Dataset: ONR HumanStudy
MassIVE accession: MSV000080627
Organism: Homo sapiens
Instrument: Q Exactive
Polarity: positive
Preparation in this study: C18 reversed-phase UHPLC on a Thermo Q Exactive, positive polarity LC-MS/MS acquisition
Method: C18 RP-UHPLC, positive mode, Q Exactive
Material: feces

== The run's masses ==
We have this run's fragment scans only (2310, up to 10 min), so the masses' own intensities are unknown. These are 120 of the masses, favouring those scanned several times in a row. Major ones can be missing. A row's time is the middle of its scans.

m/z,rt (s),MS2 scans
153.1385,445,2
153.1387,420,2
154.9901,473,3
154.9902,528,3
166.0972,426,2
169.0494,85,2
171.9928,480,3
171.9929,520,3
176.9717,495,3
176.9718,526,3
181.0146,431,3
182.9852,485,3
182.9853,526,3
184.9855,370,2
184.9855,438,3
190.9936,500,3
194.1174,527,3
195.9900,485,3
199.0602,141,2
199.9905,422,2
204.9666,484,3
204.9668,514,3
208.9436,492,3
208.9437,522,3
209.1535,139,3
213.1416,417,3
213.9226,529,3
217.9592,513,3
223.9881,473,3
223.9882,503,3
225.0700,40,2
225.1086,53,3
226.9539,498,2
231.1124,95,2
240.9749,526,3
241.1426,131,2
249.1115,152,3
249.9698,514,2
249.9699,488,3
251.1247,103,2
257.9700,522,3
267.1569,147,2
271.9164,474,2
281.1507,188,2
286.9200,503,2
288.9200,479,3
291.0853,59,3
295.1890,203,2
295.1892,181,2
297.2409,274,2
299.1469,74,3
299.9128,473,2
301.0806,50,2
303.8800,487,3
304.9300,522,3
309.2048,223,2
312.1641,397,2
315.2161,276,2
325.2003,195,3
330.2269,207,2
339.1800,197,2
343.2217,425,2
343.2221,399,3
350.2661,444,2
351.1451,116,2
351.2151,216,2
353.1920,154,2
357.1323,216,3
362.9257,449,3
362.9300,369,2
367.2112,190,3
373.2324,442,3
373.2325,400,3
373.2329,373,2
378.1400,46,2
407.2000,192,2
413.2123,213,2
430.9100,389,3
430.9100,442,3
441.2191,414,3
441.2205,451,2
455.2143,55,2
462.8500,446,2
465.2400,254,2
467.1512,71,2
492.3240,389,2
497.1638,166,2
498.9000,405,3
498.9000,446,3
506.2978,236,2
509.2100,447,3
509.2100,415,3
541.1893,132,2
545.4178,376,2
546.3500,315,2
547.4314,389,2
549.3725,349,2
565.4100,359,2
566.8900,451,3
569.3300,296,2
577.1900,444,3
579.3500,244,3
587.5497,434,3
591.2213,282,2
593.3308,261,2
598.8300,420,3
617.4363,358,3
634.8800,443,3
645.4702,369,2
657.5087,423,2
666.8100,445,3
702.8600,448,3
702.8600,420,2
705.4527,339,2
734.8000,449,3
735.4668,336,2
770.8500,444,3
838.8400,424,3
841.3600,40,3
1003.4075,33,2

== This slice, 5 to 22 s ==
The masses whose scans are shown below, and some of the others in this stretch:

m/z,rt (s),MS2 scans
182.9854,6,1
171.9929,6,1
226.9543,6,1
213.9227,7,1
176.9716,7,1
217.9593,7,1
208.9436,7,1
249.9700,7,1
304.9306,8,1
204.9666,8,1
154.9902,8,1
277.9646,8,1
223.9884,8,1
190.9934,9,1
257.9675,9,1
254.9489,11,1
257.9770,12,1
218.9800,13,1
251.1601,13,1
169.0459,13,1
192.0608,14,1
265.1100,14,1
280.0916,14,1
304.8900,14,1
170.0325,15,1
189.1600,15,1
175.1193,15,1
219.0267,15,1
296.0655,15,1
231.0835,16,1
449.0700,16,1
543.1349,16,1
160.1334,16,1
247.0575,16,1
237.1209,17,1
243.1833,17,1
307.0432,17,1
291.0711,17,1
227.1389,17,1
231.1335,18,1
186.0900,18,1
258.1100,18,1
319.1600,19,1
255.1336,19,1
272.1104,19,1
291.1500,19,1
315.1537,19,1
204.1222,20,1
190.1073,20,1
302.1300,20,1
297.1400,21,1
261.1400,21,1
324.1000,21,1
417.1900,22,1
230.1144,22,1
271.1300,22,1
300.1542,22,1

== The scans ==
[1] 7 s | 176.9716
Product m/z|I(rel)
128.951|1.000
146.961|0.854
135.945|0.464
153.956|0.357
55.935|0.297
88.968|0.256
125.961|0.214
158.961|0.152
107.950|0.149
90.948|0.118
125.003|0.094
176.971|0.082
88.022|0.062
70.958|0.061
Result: Reads as inorganic or metal-containing ion. Confidence 0.80.

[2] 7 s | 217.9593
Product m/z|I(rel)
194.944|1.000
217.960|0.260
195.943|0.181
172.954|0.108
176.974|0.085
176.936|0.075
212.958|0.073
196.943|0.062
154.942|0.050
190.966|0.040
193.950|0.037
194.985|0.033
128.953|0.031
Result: Reads as inorganic or metal-containing ion. Confidence 0.80.

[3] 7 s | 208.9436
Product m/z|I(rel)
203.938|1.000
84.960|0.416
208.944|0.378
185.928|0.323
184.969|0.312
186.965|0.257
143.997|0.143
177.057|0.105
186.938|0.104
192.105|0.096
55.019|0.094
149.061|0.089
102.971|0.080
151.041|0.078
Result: Reads as inorganic or metal-containing ion. Confidence 0.80.

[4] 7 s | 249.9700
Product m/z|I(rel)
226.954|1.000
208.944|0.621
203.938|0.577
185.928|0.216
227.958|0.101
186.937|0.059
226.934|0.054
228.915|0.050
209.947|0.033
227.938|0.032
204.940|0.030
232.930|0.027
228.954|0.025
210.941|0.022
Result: Reads as inorganic or metal-containing ion. Confidence 0.80.

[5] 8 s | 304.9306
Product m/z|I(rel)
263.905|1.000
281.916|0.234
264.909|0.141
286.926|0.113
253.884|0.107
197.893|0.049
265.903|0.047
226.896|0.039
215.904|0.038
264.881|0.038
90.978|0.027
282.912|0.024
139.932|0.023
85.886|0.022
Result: Reads as inorganic or metal-containing ion. Confidence 0.80.

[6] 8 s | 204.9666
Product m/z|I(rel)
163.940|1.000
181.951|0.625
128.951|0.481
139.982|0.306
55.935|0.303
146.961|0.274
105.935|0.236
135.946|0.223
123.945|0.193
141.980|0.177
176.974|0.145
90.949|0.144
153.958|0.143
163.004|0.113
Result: Reads as inorganic or metal-containing ion. Confidence 0.80.

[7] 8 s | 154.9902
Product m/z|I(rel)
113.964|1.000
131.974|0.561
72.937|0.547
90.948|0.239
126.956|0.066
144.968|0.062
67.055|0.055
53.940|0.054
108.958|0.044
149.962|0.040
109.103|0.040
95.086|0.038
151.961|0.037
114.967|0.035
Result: Reads as inorganic or metal-containing ion. Confidence 0.80.

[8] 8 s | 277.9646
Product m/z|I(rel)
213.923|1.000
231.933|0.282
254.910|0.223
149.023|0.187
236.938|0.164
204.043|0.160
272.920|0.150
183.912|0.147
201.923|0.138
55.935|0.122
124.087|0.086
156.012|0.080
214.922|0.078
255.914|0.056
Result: Reads as inorganic or metal-containing ion. Confidence 0.80.

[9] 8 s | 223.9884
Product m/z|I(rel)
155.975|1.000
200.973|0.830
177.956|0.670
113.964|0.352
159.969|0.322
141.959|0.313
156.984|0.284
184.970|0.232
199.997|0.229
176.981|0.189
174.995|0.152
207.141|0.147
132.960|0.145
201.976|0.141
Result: Reads as inorganic or metal-containing ion. Confidence 0.80.

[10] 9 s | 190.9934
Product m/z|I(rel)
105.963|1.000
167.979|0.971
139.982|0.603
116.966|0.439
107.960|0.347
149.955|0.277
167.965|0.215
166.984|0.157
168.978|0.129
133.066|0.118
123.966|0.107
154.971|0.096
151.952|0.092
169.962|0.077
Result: Reads as inorganic or metal-containing ion. Confidence 0.80.

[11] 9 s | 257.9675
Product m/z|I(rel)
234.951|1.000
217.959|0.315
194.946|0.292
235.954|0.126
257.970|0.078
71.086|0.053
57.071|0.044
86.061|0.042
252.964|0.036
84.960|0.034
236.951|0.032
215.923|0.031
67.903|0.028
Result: Reads as inorganic or metal-containing ion. Confidence 0.80.

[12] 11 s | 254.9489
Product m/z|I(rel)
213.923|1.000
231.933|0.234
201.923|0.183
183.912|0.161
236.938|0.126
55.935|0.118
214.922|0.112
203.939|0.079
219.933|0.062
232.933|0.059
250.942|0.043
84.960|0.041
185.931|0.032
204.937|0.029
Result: Reads as inorganic or metal-containing ion. Confidence 0.80.

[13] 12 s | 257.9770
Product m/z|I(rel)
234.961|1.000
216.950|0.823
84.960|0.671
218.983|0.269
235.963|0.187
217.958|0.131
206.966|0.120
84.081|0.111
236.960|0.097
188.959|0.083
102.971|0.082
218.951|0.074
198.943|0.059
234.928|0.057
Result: Reads as inorganic or metal-containing ion. Confidence 0.80.

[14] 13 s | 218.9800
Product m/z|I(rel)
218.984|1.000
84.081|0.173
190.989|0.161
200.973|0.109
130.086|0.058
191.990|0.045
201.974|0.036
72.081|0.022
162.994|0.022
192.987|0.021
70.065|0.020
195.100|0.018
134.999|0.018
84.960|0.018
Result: Reads as iron adduct ion (FeC9H9NS+). A better scan would help confirm this. Confidence 0.89.

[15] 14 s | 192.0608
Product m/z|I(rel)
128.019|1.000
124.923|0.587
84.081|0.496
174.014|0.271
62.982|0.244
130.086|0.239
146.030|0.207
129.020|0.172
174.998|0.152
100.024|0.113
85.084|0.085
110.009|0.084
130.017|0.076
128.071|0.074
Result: No confident formula. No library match.

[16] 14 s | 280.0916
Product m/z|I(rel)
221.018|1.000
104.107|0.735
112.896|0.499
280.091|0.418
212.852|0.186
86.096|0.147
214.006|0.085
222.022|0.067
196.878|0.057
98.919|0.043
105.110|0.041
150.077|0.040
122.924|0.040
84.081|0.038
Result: Likely Glycero-3-phosphocholine, C[N+](C)(C)CCOP(=O)([O-])OCC(O)CO (C8H20NO6P, [M+Na]+). Confidence 0.79. Likely class: Glycerophospholipids. A better scan would help confirm this.
Assigned peaks:
280.091 C8H20NNaO6P+ (precursor)
221.018 C5H11NaO6P+ (piece *CCOP(=O)([O-])OCC(O)CO)
104.107 C5H14NO+ choline
86.096 C5H12N+
Structure candidates for C8H20NO6P [M+Na]+, most likely first:
Glycero-3-phosphocholine, C[N+](C)(C)CCOP(=O)([O-])OCC(O)CO (0.79)
beta-glycerylphosphocholine, C[N+](C)(C)CCOP(=O)([O-])OC(CO)CO (0.06)
none of these (0.15)

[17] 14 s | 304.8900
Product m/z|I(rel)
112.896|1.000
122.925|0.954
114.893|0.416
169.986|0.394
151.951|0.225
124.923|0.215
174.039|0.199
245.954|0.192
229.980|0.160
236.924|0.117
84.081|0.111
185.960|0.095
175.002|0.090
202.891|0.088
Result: By mass alone: 84.081 C5H10N+. No confident formula. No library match.

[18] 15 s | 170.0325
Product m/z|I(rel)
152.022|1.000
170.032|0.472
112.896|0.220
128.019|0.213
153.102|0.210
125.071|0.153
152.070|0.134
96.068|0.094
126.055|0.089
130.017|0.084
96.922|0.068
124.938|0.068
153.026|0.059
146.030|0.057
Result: Precursor loses H2O to 152.022. No confident formula. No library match.

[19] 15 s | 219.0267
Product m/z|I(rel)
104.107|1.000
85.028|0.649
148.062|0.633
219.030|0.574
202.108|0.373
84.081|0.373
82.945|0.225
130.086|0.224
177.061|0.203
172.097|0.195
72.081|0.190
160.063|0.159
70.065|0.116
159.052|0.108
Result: By mass alone: 85.028 C4H5O2+, 70.065 C4H8N+. No confident formula. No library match.

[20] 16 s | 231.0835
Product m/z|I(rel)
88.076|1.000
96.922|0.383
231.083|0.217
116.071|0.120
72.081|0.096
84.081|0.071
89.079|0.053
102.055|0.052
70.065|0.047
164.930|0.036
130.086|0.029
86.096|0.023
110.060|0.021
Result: Best ion formula, uncertain: C8H16NaO6+. A better scan would help confirm this. Some main peaks are unassigned, so the spectrum may be mixed.

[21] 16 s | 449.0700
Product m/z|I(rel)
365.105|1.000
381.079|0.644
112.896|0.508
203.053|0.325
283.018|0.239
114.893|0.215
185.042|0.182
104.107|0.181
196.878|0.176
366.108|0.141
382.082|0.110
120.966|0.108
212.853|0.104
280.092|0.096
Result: By mass alone: 104.107 C5H14NO+. No confident formula. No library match.

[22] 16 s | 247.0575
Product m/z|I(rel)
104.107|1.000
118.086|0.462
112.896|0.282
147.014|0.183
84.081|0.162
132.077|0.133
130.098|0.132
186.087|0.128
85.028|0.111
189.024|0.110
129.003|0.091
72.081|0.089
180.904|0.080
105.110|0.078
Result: By mass alone: 118.086 C5H12NO2+, 85.028 C4H5O2+, 84.081 C5H10N+, 72.081 C4H10N+. No confident formula. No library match.

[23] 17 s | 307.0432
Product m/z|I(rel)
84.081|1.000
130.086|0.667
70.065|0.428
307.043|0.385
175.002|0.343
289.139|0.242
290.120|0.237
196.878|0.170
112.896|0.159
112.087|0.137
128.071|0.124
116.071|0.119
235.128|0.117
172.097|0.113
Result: Precursor loses C5H8O4 to 175.002. By mass alone: 116.071 C5H10NO2+, 84.081 C5H10N+, 70.065 C4H8N+. Formula candidates: C8H12N4O7P+, score 0.08. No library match.

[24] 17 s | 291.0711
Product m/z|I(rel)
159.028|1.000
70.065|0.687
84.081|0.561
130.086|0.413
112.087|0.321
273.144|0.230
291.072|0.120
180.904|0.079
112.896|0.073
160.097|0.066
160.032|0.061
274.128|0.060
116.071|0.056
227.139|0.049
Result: Best ion formula, uncertain: C10H12N4NaO5+. This spectrum alone may not be enough to confirm it. Confidence 0.54.
Assigned peaks:
291.072 C10H12N4NaO5+ (precursor)
159.028 C5H4N4NaO+
116.071 C5H10NO2+
112.087 C5H10N3+
84.081 C5H10N+
70.065 C4H8N+
Structure candidates for C10H12N4O5 [M+Na]+, most likely first:
Inosine, O=c1nc[nH]c2c1ncn2C1OC(CO)C(O)C1O (0.29)
none of these (0.71)

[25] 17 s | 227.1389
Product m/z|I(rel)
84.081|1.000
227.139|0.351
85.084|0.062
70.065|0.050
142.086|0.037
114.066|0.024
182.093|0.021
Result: Composition C11H19N2O3+; not identified further. Confidence 1.00. Likely class: Carboxylic acids and derivatives.
Assigned peaks:
227.139 C11H19N2O3+ (precursor)
84.081 C5H10N+
70.065 C4H8N+

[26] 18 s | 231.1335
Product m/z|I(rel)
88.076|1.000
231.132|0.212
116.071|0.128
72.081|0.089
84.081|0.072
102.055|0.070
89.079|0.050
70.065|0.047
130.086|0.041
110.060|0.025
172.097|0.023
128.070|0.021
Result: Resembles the [M+H]+ spectrum of Leucylproline (CC(C)CC(N)C(=O)N1CCCC1C(=O)O, m/z 229.1547); the precursor differs by +O -CH2. So [M+H]+ of C10H18N2O4. The formula is firmer than the structure.
Assigned peaks:
231.132 C10H19N2O4+ (precursor)
130.086 C6H12NO2+
116.071 C5H10NO2+
88.076 C4H10NO+
84.081 C5H10N+
72.081 C4H10N+
70.065 C4H8N+

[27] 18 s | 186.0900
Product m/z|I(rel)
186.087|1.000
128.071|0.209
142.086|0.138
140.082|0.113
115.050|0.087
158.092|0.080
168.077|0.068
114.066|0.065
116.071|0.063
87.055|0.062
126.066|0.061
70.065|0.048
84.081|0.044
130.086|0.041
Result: Likely formula C7H11N3O3 ([M+H]+, ion C7H12N3O3+). Confidence 0.79.
Assigned peaks:
186.087 C7H12N3O3+ (precursor)
168.077 C7H10N3O2+ (loss of H2O)
158.092 C6H12N3O2+ (loss of CO)
140.082 C6H10N3O+ (loss of CH2O2)
130.086 C6H12NO2+ (loss of CN2O)
128.071 C6H10NO2+ (loss of CH2N2O)
126.066 C5H8N3O+ (loss of C2H4O2)
116.071 C5H10NO2+ (loss of C2H2N2O)
115.050 C4H7N2O2+ (loss of C3H5NO)
114.066 C4H8N3O+ (loss of C3H4O2)
87.055 C3H7N2O+ (loss of C4H5NO2)
84.081 C5H10N+
70.065 C4H8N+

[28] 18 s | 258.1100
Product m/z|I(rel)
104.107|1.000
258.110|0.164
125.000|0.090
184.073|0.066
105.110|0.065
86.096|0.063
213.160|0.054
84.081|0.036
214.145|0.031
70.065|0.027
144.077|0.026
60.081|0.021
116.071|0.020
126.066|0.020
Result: Comes out with scan 16, and the two masses fit one molecule, C8H20NO6P, as [M+Na]+ there and [M+H]+ here. Going by this scan only: Glycero-3-phosphocholine, C8H21NO6P, [M]+, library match (level 2). SMILES C[N+](C)(C)CCOP(=O)(O)OCC(O)CO. Compound class: Lipids and lipid-like molecules > Glycerophospholipids.
Assigned peaks:
258.110 C8H21NO6P+ (precursor)
184.073 C5H15NO4P+ (loss of C3H6O2)
125.000 C2H6O4P+
104.107 C5H14NO+
86.096 C5H12N+
60.081 C3H10N+

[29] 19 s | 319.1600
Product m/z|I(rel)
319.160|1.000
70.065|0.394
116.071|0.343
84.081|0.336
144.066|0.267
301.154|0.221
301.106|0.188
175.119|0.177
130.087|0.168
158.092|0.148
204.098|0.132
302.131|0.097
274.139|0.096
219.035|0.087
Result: Likely formula C12H22N4O6 ([M+H]+, ion C12H23N4O6+). Confidence 0.77.
Assigned peaks:
319.160 C12H23N4O6+ (precursor)
274.139 C11H20N3O5+ (loss of CH3NO)
219.035 C5H7N4O6+
204.098 C7H14N3O4+
175.119 C6H15N4O2+
158.092 C6H12N3O2+
144.066 C6H10NO3+
130.087 C6H12NO2+
116.071 C5H10NO2+
84.081 C5H10N+
70.065 C4H8N+
Structure candidates for C12H22N4O6 [M+H]+, most likely first:
Imidazolone A, NC(CCCN=C1NC(=O)C(CC(O)C(O)CO)N1)C(=O)O (0.14)
none of these (0.86)

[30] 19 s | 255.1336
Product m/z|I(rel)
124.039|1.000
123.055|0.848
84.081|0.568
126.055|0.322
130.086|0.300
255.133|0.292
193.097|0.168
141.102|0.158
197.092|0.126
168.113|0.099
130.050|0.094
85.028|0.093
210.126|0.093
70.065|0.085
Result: Best ion formula, uncertain: C12H19N2O4+. A better scan would help confirm this. Confidence 0.78.
Assigned peaks:
255.133 C12H19N2O4+ (precursor)
197.092 C9H13N2O3+ (loss of C3H6O)
193.097 C10H13N2O2+ (loss of C2H6O2)
141.102 C7H13N2O+
130.086 C6H12NO2+
130.050 C5H8NO3+
126.055 C6H8NO2+
124.039 C6H6NO2+
123.055 C6H7N2O+
85.028 C4H5O2+
84.081 C5H10N+
70.065 C4H8N+

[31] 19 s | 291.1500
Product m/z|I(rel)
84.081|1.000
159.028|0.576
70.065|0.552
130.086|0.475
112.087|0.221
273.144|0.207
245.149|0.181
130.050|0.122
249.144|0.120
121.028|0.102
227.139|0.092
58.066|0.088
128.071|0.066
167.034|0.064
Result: By mass alone: 130.050 C5H8NO3+, 84.081 C5H10N+, 70.065 C4H8N+, 58.066 C3H8N+. No confident formula. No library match.

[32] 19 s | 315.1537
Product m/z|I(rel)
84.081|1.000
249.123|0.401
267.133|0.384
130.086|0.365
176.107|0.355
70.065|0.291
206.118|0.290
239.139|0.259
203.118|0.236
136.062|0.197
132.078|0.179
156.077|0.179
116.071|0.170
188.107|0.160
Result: Likely formula C14H22N2O6 ([M+H]+, ion C14H23N2O6+). Confidence 0.93. Likely class: Carboxylic acids and derivatives.
Assigned peaks:
267.133 C13H19N2O4+ (loss of CH4O2)
249.123 C13H17N2O3+
239.139 C12H19N2O3+ (loss of C2H4O3)
206.118 C12H16NO2+
203.118 C12H15N2O+
188.107 C12H14NO+
176.107 C11H14NO+
136.062 C7H8N2O+•
130.086 C6H12NO2+
116.071 C5H10NO2+
84.081 C5H10N+
70.065 C4H8N+
Structure candidates for C14H22N2O6 [M+H]+, most likely first:
NC(CCCCn1ccc(C(O)C(O)CO)c1C=O)C(=O)O (0.11)
none of these (0.89)

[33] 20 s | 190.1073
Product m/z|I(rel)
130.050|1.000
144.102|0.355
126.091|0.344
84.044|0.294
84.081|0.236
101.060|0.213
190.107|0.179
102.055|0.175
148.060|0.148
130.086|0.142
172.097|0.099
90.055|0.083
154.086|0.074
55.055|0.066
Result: Composition C8H16NO4+; not identified further. Confidence 1.00. Likely class: Carboxylic acids and derivatives.
Assigned peaks:
190.107 C8H16NO4+ (precursor)
172.097 C8H14NO3+ (loss of H2O)
154.086 C8H12NO2+ (loss of 2 H2O)
148.060 C5H10NO4+ (loss of C3H6)
144.102 C7H14NO2+ (loss of CH2O2)
130.086 C6H12NO2+ (loss of C2H4O2)
130.050 C5H8NO3+ (loss of C3H8O)
126.091 C7H12NO+ (loss of CH2O2 + H2O)
102.055 C4H8NO2+ (loss of C4H8O2)
101.060 C5H9O2+ (loss of C3H7NO2)
90.055 C3H8NO2+
84.081 C5H10N+
84.044 C4H6NO+
55.055 C4H7+

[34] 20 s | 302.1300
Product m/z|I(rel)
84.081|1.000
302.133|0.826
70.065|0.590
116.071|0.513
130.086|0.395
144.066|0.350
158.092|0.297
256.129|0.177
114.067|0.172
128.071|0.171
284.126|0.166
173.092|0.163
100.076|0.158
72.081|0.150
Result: By mass alone: 84.081 C5H10N+, 72.081 C4H10N+, 70.065 C4H8N+. No confident formula. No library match.

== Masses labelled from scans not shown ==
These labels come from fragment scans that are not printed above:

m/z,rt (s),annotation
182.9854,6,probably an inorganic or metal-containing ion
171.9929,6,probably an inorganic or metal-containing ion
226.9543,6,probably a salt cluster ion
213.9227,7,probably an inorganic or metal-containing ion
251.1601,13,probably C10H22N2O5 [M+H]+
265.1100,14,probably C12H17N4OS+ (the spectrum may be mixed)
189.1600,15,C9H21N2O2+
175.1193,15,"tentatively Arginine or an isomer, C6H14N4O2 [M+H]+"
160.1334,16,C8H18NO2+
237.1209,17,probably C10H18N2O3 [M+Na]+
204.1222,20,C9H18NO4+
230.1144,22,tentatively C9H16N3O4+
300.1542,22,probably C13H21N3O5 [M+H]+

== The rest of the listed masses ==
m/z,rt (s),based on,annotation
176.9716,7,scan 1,probably an inorganic or metal-containing ion
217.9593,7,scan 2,probably an inorganic or metal-containing ion
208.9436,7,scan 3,probably an inorganic or metal-containing ion
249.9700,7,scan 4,probably an inorganic or metal-containing ion
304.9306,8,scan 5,probably an inorganic or metal-containing ion
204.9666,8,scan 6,probably an inorganic or metal-containing ion
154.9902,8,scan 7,probably an inorganic or metal-containing ion
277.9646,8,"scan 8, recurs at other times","probably an inorganic or metal-containing ion (perhaps background, or a peak's tail)"
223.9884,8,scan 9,probably an inorganic or metal-containing ion
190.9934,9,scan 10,probably an inorganic or metal-containing ion
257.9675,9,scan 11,probably an inorganic or metal-containing ion
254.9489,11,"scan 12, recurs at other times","probably an inorganic or metal-containing ion (perhaps background, or a peak's tail)"
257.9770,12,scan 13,probably an inorganic or metal-containing ion
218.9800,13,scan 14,probably an iron adduct ion
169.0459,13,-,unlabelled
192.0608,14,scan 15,unlabelled
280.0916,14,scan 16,"likely Glycero-3-phosphocholine, C8H20NO6P [M+Na]+"
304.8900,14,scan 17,unlabelled
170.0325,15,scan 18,unlabelled
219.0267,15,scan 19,unlabelled
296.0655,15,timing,probably [M+K]+ of the molecule that gives 280.0916 (likely Glycero-3-phosphocholine)
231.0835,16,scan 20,tentatively C8H16NaO6+ (the spectrum may be mixed)
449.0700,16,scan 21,unlabelled
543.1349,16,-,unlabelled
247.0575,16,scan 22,unlabelled
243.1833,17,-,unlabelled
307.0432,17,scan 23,unlabelled
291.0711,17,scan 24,tentatively C10H12N4NaO5+
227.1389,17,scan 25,C11H19N2O3+
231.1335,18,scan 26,probably C10H18N2O4 [M+H]+
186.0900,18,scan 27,probably C7H11N3O3 [M+H]+
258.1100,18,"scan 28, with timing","putatively Glycero-3-phosphocholine, C8H21NO6P [M]+, though it may just be [M+H]+ of the molecule that gives 280.0916 (likely Glycero-3-phosphocholine)"
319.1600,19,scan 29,probably C12H22N4O6 [M+H]+
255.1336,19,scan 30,tentatively C12H19N2O4+
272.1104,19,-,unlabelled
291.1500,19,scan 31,unlabelled
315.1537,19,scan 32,probably C14H22N2O6 [M+H]+
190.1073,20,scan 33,C8H16NO4+
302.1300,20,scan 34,unlabelled
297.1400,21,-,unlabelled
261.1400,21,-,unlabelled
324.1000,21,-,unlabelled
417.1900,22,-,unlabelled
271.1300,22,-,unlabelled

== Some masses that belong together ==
- At 14 s, 2 masses probably come from one molecule, likely Glycero-3-phosphocholine (C8H20NO6P): 280.0916 [M+Na]+ and 296.0655 [M+K]+.